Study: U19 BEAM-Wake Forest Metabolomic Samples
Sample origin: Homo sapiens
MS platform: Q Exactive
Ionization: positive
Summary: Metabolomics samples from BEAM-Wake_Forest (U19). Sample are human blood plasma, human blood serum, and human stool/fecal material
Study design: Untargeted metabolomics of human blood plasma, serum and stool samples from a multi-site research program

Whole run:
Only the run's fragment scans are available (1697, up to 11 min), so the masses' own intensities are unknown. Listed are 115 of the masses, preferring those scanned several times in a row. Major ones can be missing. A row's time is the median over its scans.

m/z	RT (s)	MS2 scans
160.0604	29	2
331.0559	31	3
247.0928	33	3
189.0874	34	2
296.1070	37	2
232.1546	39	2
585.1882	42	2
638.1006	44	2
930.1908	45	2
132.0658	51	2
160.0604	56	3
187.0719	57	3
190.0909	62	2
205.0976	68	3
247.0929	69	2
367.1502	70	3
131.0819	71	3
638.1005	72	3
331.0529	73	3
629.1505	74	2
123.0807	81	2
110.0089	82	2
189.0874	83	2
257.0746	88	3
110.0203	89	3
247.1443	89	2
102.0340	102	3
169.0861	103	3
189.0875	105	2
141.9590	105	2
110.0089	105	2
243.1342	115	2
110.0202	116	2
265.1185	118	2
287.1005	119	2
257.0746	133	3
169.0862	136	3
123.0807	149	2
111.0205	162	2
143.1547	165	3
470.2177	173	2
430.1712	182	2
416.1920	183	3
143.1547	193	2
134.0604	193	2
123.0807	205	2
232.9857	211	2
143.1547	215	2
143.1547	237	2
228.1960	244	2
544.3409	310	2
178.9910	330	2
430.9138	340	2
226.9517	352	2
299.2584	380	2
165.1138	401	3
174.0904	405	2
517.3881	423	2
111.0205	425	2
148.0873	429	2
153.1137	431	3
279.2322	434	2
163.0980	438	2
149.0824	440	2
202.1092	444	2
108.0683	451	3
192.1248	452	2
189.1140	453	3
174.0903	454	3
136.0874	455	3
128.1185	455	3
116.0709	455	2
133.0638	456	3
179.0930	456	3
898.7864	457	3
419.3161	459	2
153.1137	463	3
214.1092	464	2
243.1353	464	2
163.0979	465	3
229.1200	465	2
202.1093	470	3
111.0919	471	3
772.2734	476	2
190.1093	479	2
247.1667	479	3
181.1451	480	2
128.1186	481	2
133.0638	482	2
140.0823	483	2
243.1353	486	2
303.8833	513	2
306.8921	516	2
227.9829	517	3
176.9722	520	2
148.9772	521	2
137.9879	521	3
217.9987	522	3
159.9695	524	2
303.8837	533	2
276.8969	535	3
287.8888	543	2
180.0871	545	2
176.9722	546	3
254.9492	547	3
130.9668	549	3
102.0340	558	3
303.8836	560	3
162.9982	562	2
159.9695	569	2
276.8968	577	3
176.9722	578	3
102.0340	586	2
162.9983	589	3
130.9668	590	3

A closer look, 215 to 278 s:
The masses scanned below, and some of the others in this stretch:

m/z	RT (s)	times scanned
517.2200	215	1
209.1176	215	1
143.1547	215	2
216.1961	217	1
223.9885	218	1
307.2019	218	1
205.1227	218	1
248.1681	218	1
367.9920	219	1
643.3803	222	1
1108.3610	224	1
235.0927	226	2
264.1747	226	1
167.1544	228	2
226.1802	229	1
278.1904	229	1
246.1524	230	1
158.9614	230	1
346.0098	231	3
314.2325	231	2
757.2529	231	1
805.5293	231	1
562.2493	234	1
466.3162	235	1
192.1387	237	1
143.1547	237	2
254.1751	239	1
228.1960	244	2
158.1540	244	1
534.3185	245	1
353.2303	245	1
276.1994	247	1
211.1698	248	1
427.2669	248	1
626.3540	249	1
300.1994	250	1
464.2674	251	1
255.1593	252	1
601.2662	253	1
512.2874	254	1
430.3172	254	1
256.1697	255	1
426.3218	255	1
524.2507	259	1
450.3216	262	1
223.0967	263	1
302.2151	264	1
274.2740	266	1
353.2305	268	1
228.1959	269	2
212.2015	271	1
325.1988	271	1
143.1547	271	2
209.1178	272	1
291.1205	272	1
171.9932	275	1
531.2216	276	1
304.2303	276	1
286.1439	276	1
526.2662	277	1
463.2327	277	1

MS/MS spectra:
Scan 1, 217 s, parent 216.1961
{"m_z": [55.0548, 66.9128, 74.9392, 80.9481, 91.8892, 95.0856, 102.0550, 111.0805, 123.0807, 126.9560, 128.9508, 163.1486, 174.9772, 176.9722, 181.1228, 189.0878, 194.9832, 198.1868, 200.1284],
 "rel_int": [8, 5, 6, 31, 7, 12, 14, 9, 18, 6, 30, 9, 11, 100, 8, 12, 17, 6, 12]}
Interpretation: C12H26NO2+; most likely C12H22O2 as [M+NH4]+. No structure assigned. Some main peaks are unassigned, so the spectrum may be mixed.

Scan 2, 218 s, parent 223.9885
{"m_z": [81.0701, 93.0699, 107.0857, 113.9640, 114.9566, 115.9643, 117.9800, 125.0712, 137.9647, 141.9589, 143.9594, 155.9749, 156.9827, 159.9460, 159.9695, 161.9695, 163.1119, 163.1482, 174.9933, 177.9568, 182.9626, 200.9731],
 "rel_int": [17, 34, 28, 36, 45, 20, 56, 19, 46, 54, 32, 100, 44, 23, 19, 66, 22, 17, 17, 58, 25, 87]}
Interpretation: Reads as inorganic or metal-containing ion. Confidence 0.65.

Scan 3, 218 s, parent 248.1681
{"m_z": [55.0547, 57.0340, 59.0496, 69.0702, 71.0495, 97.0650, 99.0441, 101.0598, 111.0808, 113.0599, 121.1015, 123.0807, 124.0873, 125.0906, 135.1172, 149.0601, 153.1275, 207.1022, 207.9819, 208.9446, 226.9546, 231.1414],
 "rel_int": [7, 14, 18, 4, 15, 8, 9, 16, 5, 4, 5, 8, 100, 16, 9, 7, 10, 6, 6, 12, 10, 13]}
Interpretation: Ion formula C12H26NO2S+; adduct and structure open. This scan alone may not settle the call.

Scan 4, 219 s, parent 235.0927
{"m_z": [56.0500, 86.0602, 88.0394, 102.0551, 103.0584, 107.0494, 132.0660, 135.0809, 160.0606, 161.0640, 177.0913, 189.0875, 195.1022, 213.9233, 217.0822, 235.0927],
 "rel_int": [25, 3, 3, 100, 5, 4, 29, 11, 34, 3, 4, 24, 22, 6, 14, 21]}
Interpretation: [M+H]+ of C8H14N2O6; best candidate, uncertain: Ethylenediaminetriacetic acid, O=C(O)CNCCN(CC(=O)O)CC(=O)O. Confidence 0.69. Likely class: Carboxylic acids and derivatives.
Ranked candidates for C8H14N2O6 [M+H]+:
- Ethylenediaminetriacetic acid, O=C(O)CNCCN(CC(=O)O)CC(=O)O 0.69
- something else 0.31
Peak assignments:
- 235.0927 precursor
- 217.0822 C8H13N2O5+ (H2O lost)
- 189.0875 C7H13N2O4+ (CH2O2 lost)
- 160.0606 C6H10NO4+ (C2H5NO2 lost)
- 132.0660 C5H10NO3+
- 107.0494 C7H7O+
- 102.0551 C4H8NO2+
- 56.0500 C3H6N+

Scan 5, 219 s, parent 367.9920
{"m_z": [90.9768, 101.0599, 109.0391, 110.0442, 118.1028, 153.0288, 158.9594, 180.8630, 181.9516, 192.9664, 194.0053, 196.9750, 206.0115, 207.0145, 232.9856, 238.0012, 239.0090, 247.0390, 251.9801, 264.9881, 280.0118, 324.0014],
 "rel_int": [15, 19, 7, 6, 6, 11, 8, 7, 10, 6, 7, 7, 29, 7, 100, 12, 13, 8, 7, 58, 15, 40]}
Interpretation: Neutral losses: CO2 to 324.0014. By mass alone: 101.0599 C5H9O2+. No formula scored well. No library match.

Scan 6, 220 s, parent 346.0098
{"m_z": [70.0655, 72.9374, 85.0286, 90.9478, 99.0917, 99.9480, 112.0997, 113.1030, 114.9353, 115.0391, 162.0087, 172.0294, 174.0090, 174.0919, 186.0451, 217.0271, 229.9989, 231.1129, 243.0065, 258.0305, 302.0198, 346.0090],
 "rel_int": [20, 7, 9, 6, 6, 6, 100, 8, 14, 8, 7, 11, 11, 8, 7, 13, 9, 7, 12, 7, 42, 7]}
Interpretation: Neutral losses: CO2 to 302.0198. By mass alone: 115.0391 C5H7O3+, 99.0917 C5H11N2+, 85.0286 C4H5O2+, 70.0655 C4H8N+. Often a marker: 70.0655 (proline immonium); isomers are possible. No formula scored well. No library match.

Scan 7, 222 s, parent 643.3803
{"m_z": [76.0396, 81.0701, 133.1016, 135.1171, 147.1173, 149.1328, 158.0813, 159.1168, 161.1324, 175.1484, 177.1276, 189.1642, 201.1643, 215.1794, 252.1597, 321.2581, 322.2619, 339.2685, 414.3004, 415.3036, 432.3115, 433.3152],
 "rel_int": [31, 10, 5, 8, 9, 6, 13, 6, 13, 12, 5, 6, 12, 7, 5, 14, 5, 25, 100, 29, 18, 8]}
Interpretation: C32H55N2O11+; most likely C32H51NO11 as [M+NH4]+. No structure assigned. Confidence 0.93.
Peak assignments:
- 432.3115 C26H42NO4+
- 414.3004 C26H40NO3+
- 339.2685 C24H35O+
- 321.2581 C24H33+
- 252.1597 C14H22NO3+
- 215.1794 C16H23+
- 201.1643 C15H21+
- 189.1642 C14H21+
- 177.1276 C12H17O+
- 175.1484 C13H19+
- 161.1324 C12H17+
- 159.1168 C12H15+
- 158.0813 C7H12NO3+
- 149.1328 C11H17+
- 147.1173 C11H15+
- 135.1171 C10H15+
- 133.1016 C10H13+
- 81.0701 C6H9+
- 76.0396 C2H6NO2+

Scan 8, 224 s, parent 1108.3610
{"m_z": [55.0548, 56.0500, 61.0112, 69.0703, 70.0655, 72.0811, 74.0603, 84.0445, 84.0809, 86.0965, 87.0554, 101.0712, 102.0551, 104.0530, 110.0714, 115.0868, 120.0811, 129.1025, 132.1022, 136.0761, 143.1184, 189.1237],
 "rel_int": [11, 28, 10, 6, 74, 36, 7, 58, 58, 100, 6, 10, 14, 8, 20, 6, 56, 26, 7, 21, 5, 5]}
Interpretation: By mass alone: 136.0761 C8H10NO+, 132.1022 C6H14NO2+, 129.1025 C6H13N2O+, 120.0811 C8H10N+, 115.0868 C5H11N2O+, 110.0714 C5H8N3+, 102.0551 C4H8NO2+, 101.0712 C4H9N2O+, 87.0554 C3H7N2O+, 86.0965 C5H12N+, 84.0809 C5H10N+, 84.0445 C4H6NO+, 74.0603 C3H8NO+, 72.0811 C4H10N+, 70.0655 C4H8N+, 69.0703 C5H9+, 56.0500 C3H6N+, 55.0548 C4H7+. Often a marker: 136.0761 (tyrosine immonium), 120.0811 (phenylalanine immonium), 110.0714 (histidine immonium); isomers are possible. No formula scored well. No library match.

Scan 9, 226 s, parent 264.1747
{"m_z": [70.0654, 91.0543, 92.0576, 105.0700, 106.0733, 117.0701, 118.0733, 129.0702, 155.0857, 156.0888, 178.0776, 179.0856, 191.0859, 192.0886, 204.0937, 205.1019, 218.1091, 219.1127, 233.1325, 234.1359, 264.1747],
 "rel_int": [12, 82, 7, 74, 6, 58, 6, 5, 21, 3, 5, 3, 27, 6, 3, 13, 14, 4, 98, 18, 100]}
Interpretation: [M+H]+ of C19H21N, probably Nortriptyline, CNCCC=C1c2ccccc2CCc2ccccc21. Confidence 0.74.
Ranked candidates for C19H21N [M+H]+:
- Nortriptyline, CNCCC=C1c2ccccc2CCc2ccccc21 0.74
- something else 0.26
Peak assignments:
- 264.1747 precursor
- 233.1325 C18H17+ (CH5N lost)
- 218.1091 C17H14+•
- 205.1019 C16H13+ (C3H9N lost)
- 191.0859 C15H11+ (C4H11N lost)
- 155.0857 C12H11+
- 129.0702 C10H9+
- 117.0701 C9H9+
- 105.0700 C8H9+
- 91.0543 C7H7+ benzyl/tropylium
- 70.0654 C4H8N+

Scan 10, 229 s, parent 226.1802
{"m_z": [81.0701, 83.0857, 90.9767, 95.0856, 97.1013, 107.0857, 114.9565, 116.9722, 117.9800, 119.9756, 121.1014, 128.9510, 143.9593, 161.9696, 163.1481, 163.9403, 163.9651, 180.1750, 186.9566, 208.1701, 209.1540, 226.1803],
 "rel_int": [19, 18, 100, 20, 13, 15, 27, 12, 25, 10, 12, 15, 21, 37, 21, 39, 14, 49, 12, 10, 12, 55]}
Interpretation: Ion formula C13H24NO2+; adduct and structure open. This scan alone may not settle the call. Some main peaks are unassigned, so the spectrum may be mixed.

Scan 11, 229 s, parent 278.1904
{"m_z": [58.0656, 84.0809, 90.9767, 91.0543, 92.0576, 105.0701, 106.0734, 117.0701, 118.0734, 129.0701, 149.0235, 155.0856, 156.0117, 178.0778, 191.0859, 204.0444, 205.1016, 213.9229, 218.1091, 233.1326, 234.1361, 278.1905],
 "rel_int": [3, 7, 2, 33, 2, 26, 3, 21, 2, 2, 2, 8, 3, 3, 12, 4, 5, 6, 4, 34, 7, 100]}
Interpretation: Ion formula C20H24N+; adduct and structure open. Confidence 1.00.
Peak assignments:
- 278.1905 precursor
- 233.1326 C18H17+ (C2H7N lost)
- 218.1091 C17H14+•
- 205.1016 C16H13+ (C4H11N lost)
- 191.0859 C15H11+ (C5H13N lost)
- 155.0856 C12H11+
- 129.0701 C10H9+
- 117.0701 C9H9+
- 105.0701 C8H9+
- 91.0543 C7H7+
- 84.0809 C5H10N+
- 58.0656 C3H8N+

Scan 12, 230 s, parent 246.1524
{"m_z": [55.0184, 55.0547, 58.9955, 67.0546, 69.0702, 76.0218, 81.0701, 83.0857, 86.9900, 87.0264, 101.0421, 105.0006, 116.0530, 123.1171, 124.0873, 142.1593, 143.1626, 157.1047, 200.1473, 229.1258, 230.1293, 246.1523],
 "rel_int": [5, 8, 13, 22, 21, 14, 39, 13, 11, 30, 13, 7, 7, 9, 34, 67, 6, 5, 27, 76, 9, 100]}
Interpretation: [M+H]+ of C12H23NO2S; best candidate, uncertain: 2-octyl-1,3-thiazolidine-4-carboxylic acid, CCCCCCCCC1NC(C(=O)O)CS1. Confidence 0.70.
Ranked candidates for C12H23NO2S [M+H]+:
- 2-octyl-1,3-thiazolidine-4-carboxylic acid, CCCCCCCCC1NC(C(=O)O)CS1 0.70
- something else 0.30
Peak assignments:
- 246.1523 precursor
- 229.1258 C12H21O2S+ (NH3 lost)
- 200.1473 C11H22NS+ (CH2O2 lost)
- 157.1047 C9H17S+ (C3H7NO2 lost)
- 142.1593 C9H20N+
- 123.1171 C9H15+
- 116.0530 C5H10NS+
- 105.0006 C3H5O2S+
- 101.0421 C5H9S+
- 87.0264 C4H7S+
- 86.9900 C3H3OS+
- 83.0857 C6H11+
- 81.0701 C6H9+
- 76.0218 C2H6NS+
- 69.0702 C5H9+
- 67.0546 C5H7+
- 58.9955 C2H3S+
- 55.0547 C4H7+
- 55.0184 C3H3O+

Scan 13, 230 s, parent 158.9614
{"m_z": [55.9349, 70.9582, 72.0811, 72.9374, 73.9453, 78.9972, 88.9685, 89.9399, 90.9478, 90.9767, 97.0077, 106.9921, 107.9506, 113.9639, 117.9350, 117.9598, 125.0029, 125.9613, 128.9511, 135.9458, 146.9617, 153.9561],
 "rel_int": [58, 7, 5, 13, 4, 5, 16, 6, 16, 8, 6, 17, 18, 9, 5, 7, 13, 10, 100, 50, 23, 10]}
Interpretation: Reads as salt cluster ion. Confidence 0.80.

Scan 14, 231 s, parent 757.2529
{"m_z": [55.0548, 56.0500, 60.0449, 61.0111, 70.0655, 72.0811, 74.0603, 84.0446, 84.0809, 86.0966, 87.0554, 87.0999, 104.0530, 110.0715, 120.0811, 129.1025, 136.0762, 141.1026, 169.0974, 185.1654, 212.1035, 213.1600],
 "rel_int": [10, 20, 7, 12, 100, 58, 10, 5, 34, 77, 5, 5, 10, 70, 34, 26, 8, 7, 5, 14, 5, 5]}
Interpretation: By mass alone: 141.1026 C7H13N2O+, 136.0762 C8H10NO+, 129.1025 C6H13N2O+, 120.0811 C8H10N+, 110.0715 C5H8N3+, 86.0966 C5H12N+, 84.0809 C5H10N+, 84.0446 C4H6NO+, 74.0603 C3H8NO+, 72.0811 C4H10N+, 70.0655 C4H8N+, 60.0449 C2H6NO+, 56.0500 C3H6N+, 55.0548 C4H7+. Often a marker: 120.0811 (phenylalanine immonium), 110.0715 (histidine immonium), 86.0966 (leucine or isoleucine immonium); isomers are possible. No formula scored well. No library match.

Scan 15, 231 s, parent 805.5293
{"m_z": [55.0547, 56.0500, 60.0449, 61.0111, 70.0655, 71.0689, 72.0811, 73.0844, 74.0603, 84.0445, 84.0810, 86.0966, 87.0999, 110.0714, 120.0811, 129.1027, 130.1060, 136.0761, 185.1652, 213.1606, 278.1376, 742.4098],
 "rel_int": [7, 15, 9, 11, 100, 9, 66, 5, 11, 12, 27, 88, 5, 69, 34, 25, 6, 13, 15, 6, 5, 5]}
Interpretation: By mass alone: 136.0761 C8H10NO+, 129.1027 C6H13N2O+, 120.0811 C8H10N+, 110.0714 C5H8N3+, 86.0966 C5H12N+, 84.0810 C5H10N+, 84.0445 C4H6NO+, 74.0603 C3H8NO+, 72.0811 C4H10N+, 70.0655 C4H8N+, 60.0449 C2H6NO+, 56.0500 C3H6N+, 55.0547 C4H7+. Often a marker: 120.0811 (phenylalanine immonium), 110.0714 (histidine immonium), 86.0966 (leucine or isoleucine immonium); isomers are possible. No formula scored well. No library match.

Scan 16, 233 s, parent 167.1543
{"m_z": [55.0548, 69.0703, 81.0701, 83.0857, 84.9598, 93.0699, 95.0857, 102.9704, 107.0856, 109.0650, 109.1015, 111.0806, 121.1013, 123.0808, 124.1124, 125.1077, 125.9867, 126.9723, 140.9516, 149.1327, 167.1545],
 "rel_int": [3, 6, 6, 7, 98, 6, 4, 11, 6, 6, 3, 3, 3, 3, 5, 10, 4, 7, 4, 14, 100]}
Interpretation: Best ion formula, uncertain: C10H19N2+. The call may need more than this one scan.

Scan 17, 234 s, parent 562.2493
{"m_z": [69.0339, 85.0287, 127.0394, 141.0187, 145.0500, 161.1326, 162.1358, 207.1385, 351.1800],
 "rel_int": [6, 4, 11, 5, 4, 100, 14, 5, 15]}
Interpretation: C25H40NO13+; most likely C25H36O13 as [M+NH4]+. No structure assigned. Confidence 0.99.
Peak assignments:
- 351.1800 C19H27O6+
- 207.1385 C13H19O2+
- 161.1326 C12H17+
- 141.0187 C6H5O4+
- 127.0394 C6H7O3+
- 85.0287 C4H5O2+
- 69.0339 C4H5O+

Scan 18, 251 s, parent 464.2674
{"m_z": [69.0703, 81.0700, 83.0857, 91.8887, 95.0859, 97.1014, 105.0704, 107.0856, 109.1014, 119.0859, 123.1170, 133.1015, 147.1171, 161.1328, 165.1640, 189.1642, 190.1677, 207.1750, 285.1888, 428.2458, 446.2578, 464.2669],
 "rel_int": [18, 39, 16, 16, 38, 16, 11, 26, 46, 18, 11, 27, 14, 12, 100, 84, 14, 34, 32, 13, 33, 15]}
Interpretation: Neutral losses: H2O to 446.2578, 2 H2O to 428.2458. By mass alone: 165.1640 C12H21+, 161.1328 C12H17+, 147.1171 C11H15+, 133.1015 C10H13+, 123.1170 C9H15+, 119.0859 C9H11+, 109.1014 C8H13+, 107.0856 C8H11+, 105.0704 C8H9+, 97.1014 C7H13+, 95.0859 C7H11+, 83.0857 C6H11+, 81.0700 C6H9+, 69.0703 C5H9+. No formula scored well. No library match.

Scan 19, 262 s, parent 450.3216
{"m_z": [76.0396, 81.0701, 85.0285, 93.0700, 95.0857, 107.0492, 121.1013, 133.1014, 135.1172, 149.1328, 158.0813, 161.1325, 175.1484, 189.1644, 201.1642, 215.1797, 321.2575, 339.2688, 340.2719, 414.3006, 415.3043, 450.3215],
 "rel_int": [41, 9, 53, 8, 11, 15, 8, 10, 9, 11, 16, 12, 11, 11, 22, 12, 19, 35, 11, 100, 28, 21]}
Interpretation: [M+H]+ of CAR 19:4;O, C26H43NO5 (rule-based lipid annotation).
Peak assignments:
- 450.3215 precursor
- 414.3006 C26H40NO3+ (2 H2O lost)
- 339.2688 C24H35O+
- 321.2575 C24H33+
- 215.1797 C16H23+
- 201.1642 C15H21+
- 189.1644 C14H21+
- 175.1484 C13H19+
- 161.1325 C12H17+
- 158.0813 C7H12NO3+
- 149.1328 C11H17+
- 135.1172 C10H15+
- 133.1014 C10H13+
- 121.1013 C9H13+
- 107.0492 C7H7O+
- 95.0857 C7H11+
- 93.0700 C7H9+
- 85.0285 C4H5O2+
- 81.0701 C6H9+
- 76.0396 C2H6NO2+

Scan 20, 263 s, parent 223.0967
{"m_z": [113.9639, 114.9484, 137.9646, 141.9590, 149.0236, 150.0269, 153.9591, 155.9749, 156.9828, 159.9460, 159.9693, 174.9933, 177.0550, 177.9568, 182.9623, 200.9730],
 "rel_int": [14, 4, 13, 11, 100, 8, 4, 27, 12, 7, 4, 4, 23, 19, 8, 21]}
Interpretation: [M+H]+ of C12H14O4: Diethyl phthalate, CCOC(=O)c1ccccc1C(=O)OCC. Confidence 0.93. Likely class: Benzene and substituted derivatives.
Ranked candidates for C12H14O4 [M+H]+:
- Diethyl phthalate, CCOC(=O)c1ccccc1C(=O)OCC 0.93
- something else 0.07
Peak assignments:
- 177.0550 C10H9O3+ (C2H6O lost)
- 149.0236 C8H5O3+ (C4H10O lost)

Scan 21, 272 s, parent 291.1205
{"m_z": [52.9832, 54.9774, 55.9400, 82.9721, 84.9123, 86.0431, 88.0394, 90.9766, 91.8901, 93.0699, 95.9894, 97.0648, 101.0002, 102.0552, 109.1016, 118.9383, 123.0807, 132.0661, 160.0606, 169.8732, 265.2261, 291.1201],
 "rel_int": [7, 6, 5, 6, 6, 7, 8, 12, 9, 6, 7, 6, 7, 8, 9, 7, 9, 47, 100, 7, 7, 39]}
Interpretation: Ion formula C14H20NaO5+; adduct and structure open. Another ion of the same compound would help confirm this. Some main peaks are unassigned, so the spectrum may be mixed.

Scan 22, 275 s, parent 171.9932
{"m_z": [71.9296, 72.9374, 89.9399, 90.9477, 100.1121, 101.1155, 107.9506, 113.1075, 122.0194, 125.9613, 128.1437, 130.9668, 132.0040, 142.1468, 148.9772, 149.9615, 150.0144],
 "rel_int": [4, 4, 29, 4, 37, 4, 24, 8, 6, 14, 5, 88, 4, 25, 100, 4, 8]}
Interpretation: Reads as inorganic or metal-containing ion. Confidence 0.80.

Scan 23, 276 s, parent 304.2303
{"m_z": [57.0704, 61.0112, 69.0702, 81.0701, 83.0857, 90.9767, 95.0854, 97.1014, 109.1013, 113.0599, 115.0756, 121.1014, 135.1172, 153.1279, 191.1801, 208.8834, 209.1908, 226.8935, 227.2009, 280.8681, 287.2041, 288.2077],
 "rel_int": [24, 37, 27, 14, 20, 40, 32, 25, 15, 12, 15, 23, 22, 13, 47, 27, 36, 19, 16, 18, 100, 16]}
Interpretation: Ion formula C16H34NO2S+; adduct and structure open. Confidence 0.92.
Peak assignments:
- 287.2041 C16H31O2S+ (NH3 lost)
- 227.2009 C14H27O2+ (C2H7NS lost)
- 209.1908 C14H25O+
- 191.1801 C14H23+
- 153.1279 C10H17O+
- 135.1172 C10H15+
- 121.1014 C9H13+
- 115.0756 C6H11O2+
- 113.0599 C6H9O2+
- 109.1013 C8H13+
- 97.1014 C7H13+
- 95.0854 C7H11+
- 83.0857 C6H11+
- 81.0701 C6H9+
- 69.0702 C5H9+
- 61.0112 C2H5S+
- 57.0704 C4H9+

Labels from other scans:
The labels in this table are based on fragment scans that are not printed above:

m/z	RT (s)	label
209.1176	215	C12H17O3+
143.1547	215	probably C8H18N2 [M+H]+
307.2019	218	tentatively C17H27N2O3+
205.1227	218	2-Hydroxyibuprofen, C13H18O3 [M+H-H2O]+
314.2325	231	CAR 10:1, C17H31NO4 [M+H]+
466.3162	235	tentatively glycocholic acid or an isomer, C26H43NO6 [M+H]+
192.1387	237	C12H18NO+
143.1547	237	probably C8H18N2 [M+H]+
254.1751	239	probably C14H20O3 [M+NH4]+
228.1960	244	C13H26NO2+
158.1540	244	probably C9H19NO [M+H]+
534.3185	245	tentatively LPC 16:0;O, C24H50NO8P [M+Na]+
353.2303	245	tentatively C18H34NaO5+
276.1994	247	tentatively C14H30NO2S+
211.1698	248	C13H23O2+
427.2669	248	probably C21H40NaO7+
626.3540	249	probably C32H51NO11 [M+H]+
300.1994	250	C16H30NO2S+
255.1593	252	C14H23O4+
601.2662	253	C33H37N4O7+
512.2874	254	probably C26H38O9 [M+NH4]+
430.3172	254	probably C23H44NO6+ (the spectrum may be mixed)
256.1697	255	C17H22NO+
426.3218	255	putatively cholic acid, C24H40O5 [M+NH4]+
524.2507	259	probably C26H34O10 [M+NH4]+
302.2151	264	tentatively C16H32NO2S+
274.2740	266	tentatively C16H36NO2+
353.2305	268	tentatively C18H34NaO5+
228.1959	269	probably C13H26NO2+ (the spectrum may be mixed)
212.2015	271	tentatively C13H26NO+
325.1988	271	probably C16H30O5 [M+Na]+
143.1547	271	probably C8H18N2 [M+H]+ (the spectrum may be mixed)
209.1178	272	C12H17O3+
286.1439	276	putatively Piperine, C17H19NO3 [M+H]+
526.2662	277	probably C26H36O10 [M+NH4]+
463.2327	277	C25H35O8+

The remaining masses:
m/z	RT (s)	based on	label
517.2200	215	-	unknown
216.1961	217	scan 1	probably C12H22O2 [M+NH4]+ (the spectrum may be mixed)
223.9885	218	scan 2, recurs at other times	probably an inorganic or metal-containing ion (perhaps background, or a peak's tail)
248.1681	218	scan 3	probably C12H26NO2S+
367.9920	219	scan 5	unknown
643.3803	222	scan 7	probably C32H51NO11 [M+NH4]+
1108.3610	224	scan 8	unknown
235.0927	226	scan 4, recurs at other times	tentatively Ethylenediaminetriacetic acid, C8H14N2O6 [M+H]+ (perhaps background, or a peak's tail)
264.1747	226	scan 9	likely Nortriptyline, C19H21N [M+H]+
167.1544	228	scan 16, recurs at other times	tentatively C10H19N2+ (perhaps background, or a peak's tail)
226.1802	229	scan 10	probably C13H24NO2+ (the spectrum may be mixed)
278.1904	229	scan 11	C20H24N+
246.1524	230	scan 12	tentatively 2-octyl-1,3-thiazolidine-4-carboxylic acid, C12H23NO2S [M+H]+
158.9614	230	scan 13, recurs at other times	probably a salt cluster ion (perhaps background, or a peak's tail)
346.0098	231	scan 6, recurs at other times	unknown (perhaps background, or a peak's tail)
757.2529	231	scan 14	unknown
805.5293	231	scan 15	unknown
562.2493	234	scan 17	probably C25H36O13 [M+NH4]+
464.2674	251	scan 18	unknown
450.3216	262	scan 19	CAR 19:4;O, C26H43NO5 [M+H]+
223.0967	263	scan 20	Diethyl phthalate, C12H14O4 [M+H]+, usually a lab contaminant
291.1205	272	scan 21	probably C14H20NaO5+ (the spectrum may be mixed)
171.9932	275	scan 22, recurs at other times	probably an inorganic or metal-containing ion (perhaps background, or a peak's tail)
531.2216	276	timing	probably [M+Na]+ of the molecule that gives 526.2662 (C26H36O10)
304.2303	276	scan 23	C16H34NO2S+

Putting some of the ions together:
- At 277 s, 2 masses probably come from one molecule, C26H36O10: 526.2662 [M+NH4]+ and 531.2216 [M+Na]+.